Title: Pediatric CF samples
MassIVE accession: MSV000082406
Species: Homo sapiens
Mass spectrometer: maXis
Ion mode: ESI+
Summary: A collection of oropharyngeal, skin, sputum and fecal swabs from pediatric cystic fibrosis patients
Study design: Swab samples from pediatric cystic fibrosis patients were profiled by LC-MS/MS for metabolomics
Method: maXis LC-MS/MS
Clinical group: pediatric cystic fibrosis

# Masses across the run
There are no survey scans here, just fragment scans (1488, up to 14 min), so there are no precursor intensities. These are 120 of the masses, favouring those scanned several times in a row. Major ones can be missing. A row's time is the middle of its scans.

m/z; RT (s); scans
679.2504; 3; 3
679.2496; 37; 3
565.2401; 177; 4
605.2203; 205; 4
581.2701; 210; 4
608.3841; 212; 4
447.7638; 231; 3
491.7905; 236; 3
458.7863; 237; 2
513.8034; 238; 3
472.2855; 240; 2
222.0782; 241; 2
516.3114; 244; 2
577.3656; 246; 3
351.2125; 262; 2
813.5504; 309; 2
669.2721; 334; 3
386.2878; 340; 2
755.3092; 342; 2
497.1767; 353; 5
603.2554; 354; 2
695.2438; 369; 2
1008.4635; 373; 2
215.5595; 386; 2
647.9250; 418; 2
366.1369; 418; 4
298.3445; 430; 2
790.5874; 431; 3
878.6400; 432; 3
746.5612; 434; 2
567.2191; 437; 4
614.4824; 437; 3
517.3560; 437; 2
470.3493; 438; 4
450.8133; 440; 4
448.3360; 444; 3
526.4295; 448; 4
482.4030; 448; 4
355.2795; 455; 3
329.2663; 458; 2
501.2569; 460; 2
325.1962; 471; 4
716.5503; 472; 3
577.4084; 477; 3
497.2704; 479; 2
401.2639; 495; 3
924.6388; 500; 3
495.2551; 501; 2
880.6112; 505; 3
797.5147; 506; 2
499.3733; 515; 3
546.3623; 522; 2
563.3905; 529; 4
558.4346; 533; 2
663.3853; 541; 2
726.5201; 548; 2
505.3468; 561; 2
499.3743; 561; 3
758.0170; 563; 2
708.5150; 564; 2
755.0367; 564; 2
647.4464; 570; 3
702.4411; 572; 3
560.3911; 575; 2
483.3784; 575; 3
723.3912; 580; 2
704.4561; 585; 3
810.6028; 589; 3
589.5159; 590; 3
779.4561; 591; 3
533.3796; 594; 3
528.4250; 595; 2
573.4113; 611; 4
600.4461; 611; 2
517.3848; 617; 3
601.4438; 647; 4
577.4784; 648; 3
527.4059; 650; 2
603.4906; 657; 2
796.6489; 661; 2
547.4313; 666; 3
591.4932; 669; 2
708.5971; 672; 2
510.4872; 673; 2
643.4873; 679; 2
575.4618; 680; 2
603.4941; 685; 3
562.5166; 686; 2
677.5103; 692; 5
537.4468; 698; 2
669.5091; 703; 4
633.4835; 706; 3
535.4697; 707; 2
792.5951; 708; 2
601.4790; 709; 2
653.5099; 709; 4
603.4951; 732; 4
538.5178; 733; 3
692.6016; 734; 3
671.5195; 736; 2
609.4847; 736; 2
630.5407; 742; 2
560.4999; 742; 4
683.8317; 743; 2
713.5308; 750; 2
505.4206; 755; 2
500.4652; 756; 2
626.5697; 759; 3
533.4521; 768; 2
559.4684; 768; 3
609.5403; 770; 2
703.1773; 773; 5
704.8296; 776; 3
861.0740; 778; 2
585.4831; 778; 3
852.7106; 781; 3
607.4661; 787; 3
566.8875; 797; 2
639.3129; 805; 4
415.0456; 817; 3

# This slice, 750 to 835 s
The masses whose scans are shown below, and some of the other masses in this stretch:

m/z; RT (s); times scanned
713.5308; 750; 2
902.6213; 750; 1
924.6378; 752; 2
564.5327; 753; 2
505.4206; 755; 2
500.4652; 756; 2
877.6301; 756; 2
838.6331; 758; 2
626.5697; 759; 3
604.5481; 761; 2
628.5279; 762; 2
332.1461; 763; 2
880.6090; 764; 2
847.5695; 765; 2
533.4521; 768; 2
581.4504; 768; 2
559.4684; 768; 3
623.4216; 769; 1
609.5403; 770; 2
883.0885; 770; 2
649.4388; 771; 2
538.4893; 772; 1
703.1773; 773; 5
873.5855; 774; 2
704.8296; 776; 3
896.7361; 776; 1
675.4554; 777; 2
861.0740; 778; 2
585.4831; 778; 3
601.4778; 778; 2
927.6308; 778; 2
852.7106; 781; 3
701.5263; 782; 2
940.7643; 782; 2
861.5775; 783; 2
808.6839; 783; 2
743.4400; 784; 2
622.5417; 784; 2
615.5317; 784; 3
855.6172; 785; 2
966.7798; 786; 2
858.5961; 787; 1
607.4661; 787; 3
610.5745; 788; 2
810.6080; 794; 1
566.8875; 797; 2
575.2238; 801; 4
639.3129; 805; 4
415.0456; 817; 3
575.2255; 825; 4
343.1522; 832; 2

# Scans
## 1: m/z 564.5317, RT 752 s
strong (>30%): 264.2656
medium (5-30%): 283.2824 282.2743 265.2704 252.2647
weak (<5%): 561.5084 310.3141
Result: Tentative composition C36H70NO3+. A better scan would help confirm this. Much of the strong signal is not assigned to this ion.

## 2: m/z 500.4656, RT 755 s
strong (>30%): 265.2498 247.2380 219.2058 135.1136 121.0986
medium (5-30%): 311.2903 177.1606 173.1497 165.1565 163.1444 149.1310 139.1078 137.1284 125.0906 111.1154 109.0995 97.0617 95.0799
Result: Ion formula C30H62NO4+; adduct and structure open. A better scan would help confirm this. Much of the strong signal is not assigned to this ion.

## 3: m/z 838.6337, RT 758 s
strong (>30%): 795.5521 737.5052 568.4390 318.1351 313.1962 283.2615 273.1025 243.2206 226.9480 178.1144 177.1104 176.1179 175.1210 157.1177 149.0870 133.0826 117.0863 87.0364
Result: Tentative composition C46H89NNaO10+. Another ion of the same compound would help confirm this.

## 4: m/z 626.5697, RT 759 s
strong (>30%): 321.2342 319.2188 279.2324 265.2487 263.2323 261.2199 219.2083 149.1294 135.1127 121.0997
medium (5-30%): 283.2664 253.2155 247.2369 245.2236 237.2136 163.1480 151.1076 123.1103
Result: Likely formula C38H72O5 ([M+NH4]+, ion C38H76NO5+). Much of the strong signal is not assigned to this ion.

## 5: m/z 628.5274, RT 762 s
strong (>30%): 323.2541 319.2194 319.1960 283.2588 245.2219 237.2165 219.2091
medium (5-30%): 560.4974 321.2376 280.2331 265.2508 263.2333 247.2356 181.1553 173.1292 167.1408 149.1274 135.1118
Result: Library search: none. No confident formula. Fragments with one fitting formula: 149.1274 C6H17N2O2+, 135.1118 C5H15N2O2+.

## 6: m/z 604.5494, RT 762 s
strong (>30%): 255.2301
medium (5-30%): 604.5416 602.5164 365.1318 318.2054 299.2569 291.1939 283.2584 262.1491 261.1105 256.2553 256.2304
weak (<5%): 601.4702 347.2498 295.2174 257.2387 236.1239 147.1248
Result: Tentative composition C35H74NO6+.
Annotated peaks: m/z 299.2569 C18H35O3+; m/z 255.2301 C16H31O2+
Ranked candidates for C35H70O6 [M+NH4]+: 0.17 CCCCCCCCCCCCCOCCOCCOCCOCCOC(=O)CCCCCCCCCCCCC (in silico); 0.83 something else

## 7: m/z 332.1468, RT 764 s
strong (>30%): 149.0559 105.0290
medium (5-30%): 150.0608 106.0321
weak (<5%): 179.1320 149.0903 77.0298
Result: Tentative composition C18H22NO5+. A better scan would help confirm this. Much of the strong signal is not assigned to this ion.

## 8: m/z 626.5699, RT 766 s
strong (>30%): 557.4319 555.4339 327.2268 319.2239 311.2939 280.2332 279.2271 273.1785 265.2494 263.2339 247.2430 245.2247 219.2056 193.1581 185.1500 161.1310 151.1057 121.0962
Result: Tentative composition C38H76NO5+. A better scan would help confirm this. Much of the strong signal is not assigned to this ion.

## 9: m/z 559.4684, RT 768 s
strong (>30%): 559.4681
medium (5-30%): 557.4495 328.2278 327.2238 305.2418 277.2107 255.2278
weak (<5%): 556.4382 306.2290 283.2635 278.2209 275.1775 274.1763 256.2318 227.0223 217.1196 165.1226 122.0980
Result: Tentative composition C34H64NaO4+. Another ion of the same compound would help confirm this.

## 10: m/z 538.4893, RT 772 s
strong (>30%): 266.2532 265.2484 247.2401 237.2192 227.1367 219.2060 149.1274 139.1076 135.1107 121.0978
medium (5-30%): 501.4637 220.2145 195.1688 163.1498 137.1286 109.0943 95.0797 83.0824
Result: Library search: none. No confident formula. Fragments with one fitting formula: 149.1274 C6H17N2O2+.

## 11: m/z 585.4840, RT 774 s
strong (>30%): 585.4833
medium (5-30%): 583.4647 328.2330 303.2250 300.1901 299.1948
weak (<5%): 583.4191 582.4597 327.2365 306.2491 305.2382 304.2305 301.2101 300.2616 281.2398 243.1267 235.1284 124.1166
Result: Tentative composition C36H66NaO4+. A better scan would help confirm this.

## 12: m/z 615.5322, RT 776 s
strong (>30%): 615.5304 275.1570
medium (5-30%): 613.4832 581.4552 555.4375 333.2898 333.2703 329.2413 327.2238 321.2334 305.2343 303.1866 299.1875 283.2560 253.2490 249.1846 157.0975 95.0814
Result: Tentative composition C38H72NaO4+. A better scan would help confirm this. Much of the strong signal is not assigned to this ion.

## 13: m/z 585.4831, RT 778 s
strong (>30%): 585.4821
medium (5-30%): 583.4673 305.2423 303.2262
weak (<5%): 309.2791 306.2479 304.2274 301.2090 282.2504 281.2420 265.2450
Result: Tentative composition C36H66NaO4+. A better scan would help confirm this.

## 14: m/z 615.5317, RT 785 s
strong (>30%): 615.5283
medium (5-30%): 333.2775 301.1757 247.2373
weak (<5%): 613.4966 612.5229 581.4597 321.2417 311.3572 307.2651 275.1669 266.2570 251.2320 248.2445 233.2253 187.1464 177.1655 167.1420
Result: Tentative composition C38H72NaO4+. Another ion of the same compound would help confirm this.

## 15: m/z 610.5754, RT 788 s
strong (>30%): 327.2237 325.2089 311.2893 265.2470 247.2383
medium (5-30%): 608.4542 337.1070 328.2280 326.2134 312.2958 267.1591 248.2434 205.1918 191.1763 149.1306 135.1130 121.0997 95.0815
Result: Ion formula C38H76NO4+; adduct and structure open. Much of the strong signal is not assigned to this ion.

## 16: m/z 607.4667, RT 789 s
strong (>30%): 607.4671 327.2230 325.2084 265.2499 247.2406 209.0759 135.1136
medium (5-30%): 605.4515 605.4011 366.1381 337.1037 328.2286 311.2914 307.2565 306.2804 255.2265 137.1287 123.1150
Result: Tentative composition C38H64NaO4+. Much of the strong signal is not assigned to this ion.

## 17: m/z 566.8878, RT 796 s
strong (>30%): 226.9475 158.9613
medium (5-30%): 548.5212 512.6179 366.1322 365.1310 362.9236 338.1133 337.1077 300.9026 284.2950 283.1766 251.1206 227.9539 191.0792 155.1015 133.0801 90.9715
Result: Reads as salt cluster ion. A better scan would help confirm this.

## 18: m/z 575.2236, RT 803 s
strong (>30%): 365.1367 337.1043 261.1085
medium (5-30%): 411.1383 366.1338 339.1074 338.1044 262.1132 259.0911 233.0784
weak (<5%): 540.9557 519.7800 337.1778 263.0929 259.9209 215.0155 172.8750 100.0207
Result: Likely formula C31H36O9 ([M+Na]+, ion C31H36NaO9+).
Annotated peaks: m/z 411.1383 C21H24NaO7+ (loss of C10H12O2); m/z 261.1085 C13H18NaO4+; m/z 233.0784 C11H14NaO4+

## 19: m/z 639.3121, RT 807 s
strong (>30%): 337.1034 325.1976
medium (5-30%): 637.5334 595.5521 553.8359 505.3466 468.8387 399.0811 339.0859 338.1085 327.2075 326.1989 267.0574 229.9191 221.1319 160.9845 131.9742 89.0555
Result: Tentative composition C34H48NaO10+.
Annotated peaks: m/z 339.0859 C19H15O6+; m/z 337.1034 C18H18NaO5+; m/z 325.1976 C16H30NaO5+; m/z 221.1319 C17H17+

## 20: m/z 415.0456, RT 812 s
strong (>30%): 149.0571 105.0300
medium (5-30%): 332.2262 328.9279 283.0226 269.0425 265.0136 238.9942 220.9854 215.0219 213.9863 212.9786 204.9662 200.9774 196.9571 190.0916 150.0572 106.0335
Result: Likely CCOC(=O)c1ccccc1S(=O)(=O)NC(=O)Nc1nc(Cl)cc(OC)n1 (C15H15ClN4O6S, [M+H]+).
Annotated peaks: m/z 283.0226 C10H8ClN4O4+ (loss of C5H8O2S); m/z 269.0425 C10H10ClN4O3+ (loss of C5H6O3S); m/z 265.0136 C7H10ClN4O3S+ (loss of C8H6O3); m/z 238.9942 C5H6ClN3O6+•; m/z 213.9863 C3H5ClN3O6+; m/z 200.9774 C8H6ClO2S+; m/z 150.0572 C5H12NO2S+; m/z 149.0571 C7H7N3O+•; m/z 105.0300 C2H5N2O3+
Ranked candidates for C15H15ClN4O6S [M+H]+: 0.83 CCOC(=O)c1ccccc1S(=O)(=O)NC(=O)Nc1nc(Cl)cc(OC)n1; 0.17 something else

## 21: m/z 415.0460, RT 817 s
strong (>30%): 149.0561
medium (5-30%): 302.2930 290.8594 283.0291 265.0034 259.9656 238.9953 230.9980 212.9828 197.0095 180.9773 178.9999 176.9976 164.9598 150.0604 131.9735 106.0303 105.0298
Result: Likely formula C15H15ClN4O6S ([M+H]+, ion C15H16ClN4O6S+).
Annotated peaks: m/z 265.0034 C8H10ClN2O4S+ (loss of C7H6N2O2); m/z 238.9953 C8H4ClN4O3+ (loss of C7H12O3S); m/z 230.9980 C8H8ClN2O2S+ (loss of C7H8N2O4); m/z 164.9598 C2HN2O5S+; m/z 149.0561 C4H9N2O4+; m/z 105.0298 C2H5N2O3+
Ranked candidates for C15H15ClN4O6S [M+H]+: 0.47 CCOC(=O)c1ccccc1S(=O)(=O)NC(=O)Nc1nc(Cl)cc(OC)n1; 0.53 something else

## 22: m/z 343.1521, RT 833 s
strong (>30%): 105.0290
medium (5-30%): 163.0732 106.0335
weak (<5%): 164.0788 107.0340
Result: Ion formula C20H23O5+; adduct and structure open. Much of the strong signal is not assigned to this ion.

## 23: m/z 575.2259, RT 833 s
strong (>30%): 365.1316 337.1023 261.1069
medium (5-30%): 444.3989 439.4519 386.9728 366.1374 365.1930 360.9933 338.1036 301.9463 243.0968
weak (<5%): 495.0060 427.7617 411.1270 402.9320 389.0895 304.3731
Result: Tentative composition C31H36NaO9+. A better scan would help confirm this. Much of the strong signal is not assigned to this ion.

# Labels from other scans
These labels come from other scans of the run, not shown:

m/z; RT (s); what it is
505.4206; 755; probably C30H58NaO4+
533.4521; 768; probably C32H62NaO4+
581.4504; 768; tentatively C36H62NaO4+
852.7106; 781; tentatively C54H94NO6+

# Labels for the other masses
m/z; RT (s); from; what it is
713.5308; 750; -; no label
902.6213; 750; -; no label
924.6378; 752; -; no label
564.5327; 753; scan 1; tentatively C36H70NO3+ (the spectrum may be mixed)
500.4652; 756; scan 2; probably C30H62NO4+ (the spectrum may be mixed)
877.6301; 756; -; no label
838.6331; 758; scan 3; tentatively C46H89NNaO10+
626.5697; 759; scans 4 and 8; probably C38H72O5 [M+NH4]+ (the spectrum may be mixed)
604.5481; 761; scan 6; tentatively C35H74NO6+
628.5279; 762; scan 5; no label
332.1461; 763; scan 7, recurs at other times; tentatively C18H22NO5+ (the spectrum may be mixed) (perhaps background, or a peak's tail)
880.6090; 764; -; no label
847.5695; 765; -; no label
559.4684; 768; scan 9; tentatively C34H64NaO4+
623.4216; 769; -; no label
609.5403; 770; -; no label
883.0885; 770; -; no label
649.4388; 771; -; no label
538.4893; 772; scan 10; no label
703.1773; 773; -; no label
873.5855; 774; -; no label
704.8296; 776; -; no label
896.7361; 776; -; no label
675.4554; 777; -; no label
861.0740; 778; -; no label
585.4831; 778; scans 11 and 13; tentatively C36H66NaO4+
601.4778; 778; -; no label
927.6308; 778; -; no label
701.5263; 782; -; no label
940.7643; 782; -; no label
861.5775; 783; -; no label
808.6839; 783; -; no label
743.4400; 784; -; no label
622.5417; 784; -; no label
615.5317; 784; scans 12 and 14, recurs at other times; tentatively C38H72NaO4+ (the spectrum may be mixed) (perhaps background, or a peak's tail)
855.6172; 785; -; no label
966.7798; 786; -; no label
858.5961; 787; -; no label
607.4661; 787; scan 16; tentatively C38H64NaO4+ (the spectrum may be mixed)
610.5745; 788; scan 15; probably C38H76NO4+ (the spectrum may be mixed)
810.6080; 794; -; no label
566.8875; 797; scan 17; probably a salt cluster ion
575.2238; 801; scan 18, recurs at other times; probably C31H36O9 [M+Na]+ (perhaps background, or a peak's tail)
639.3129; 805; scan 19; tentatively C34H48NaO10+
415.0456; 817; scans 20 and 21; likely CCOC(=O)c1ccccc1S(=O)(=O)NC(=O)Nc1nc(Cl)cc(OC)n1, C15H15ClN4O6S [M+H]+
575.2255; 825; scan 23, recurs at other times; tentatively C31H36NaO9+ (the spectrum may be mixed) (perhaps background, or a peak's tail)
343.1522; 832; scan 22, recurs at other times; probably C20H23O5+ (the spectrum may be mixed) (perhaps background, or a peak's tail)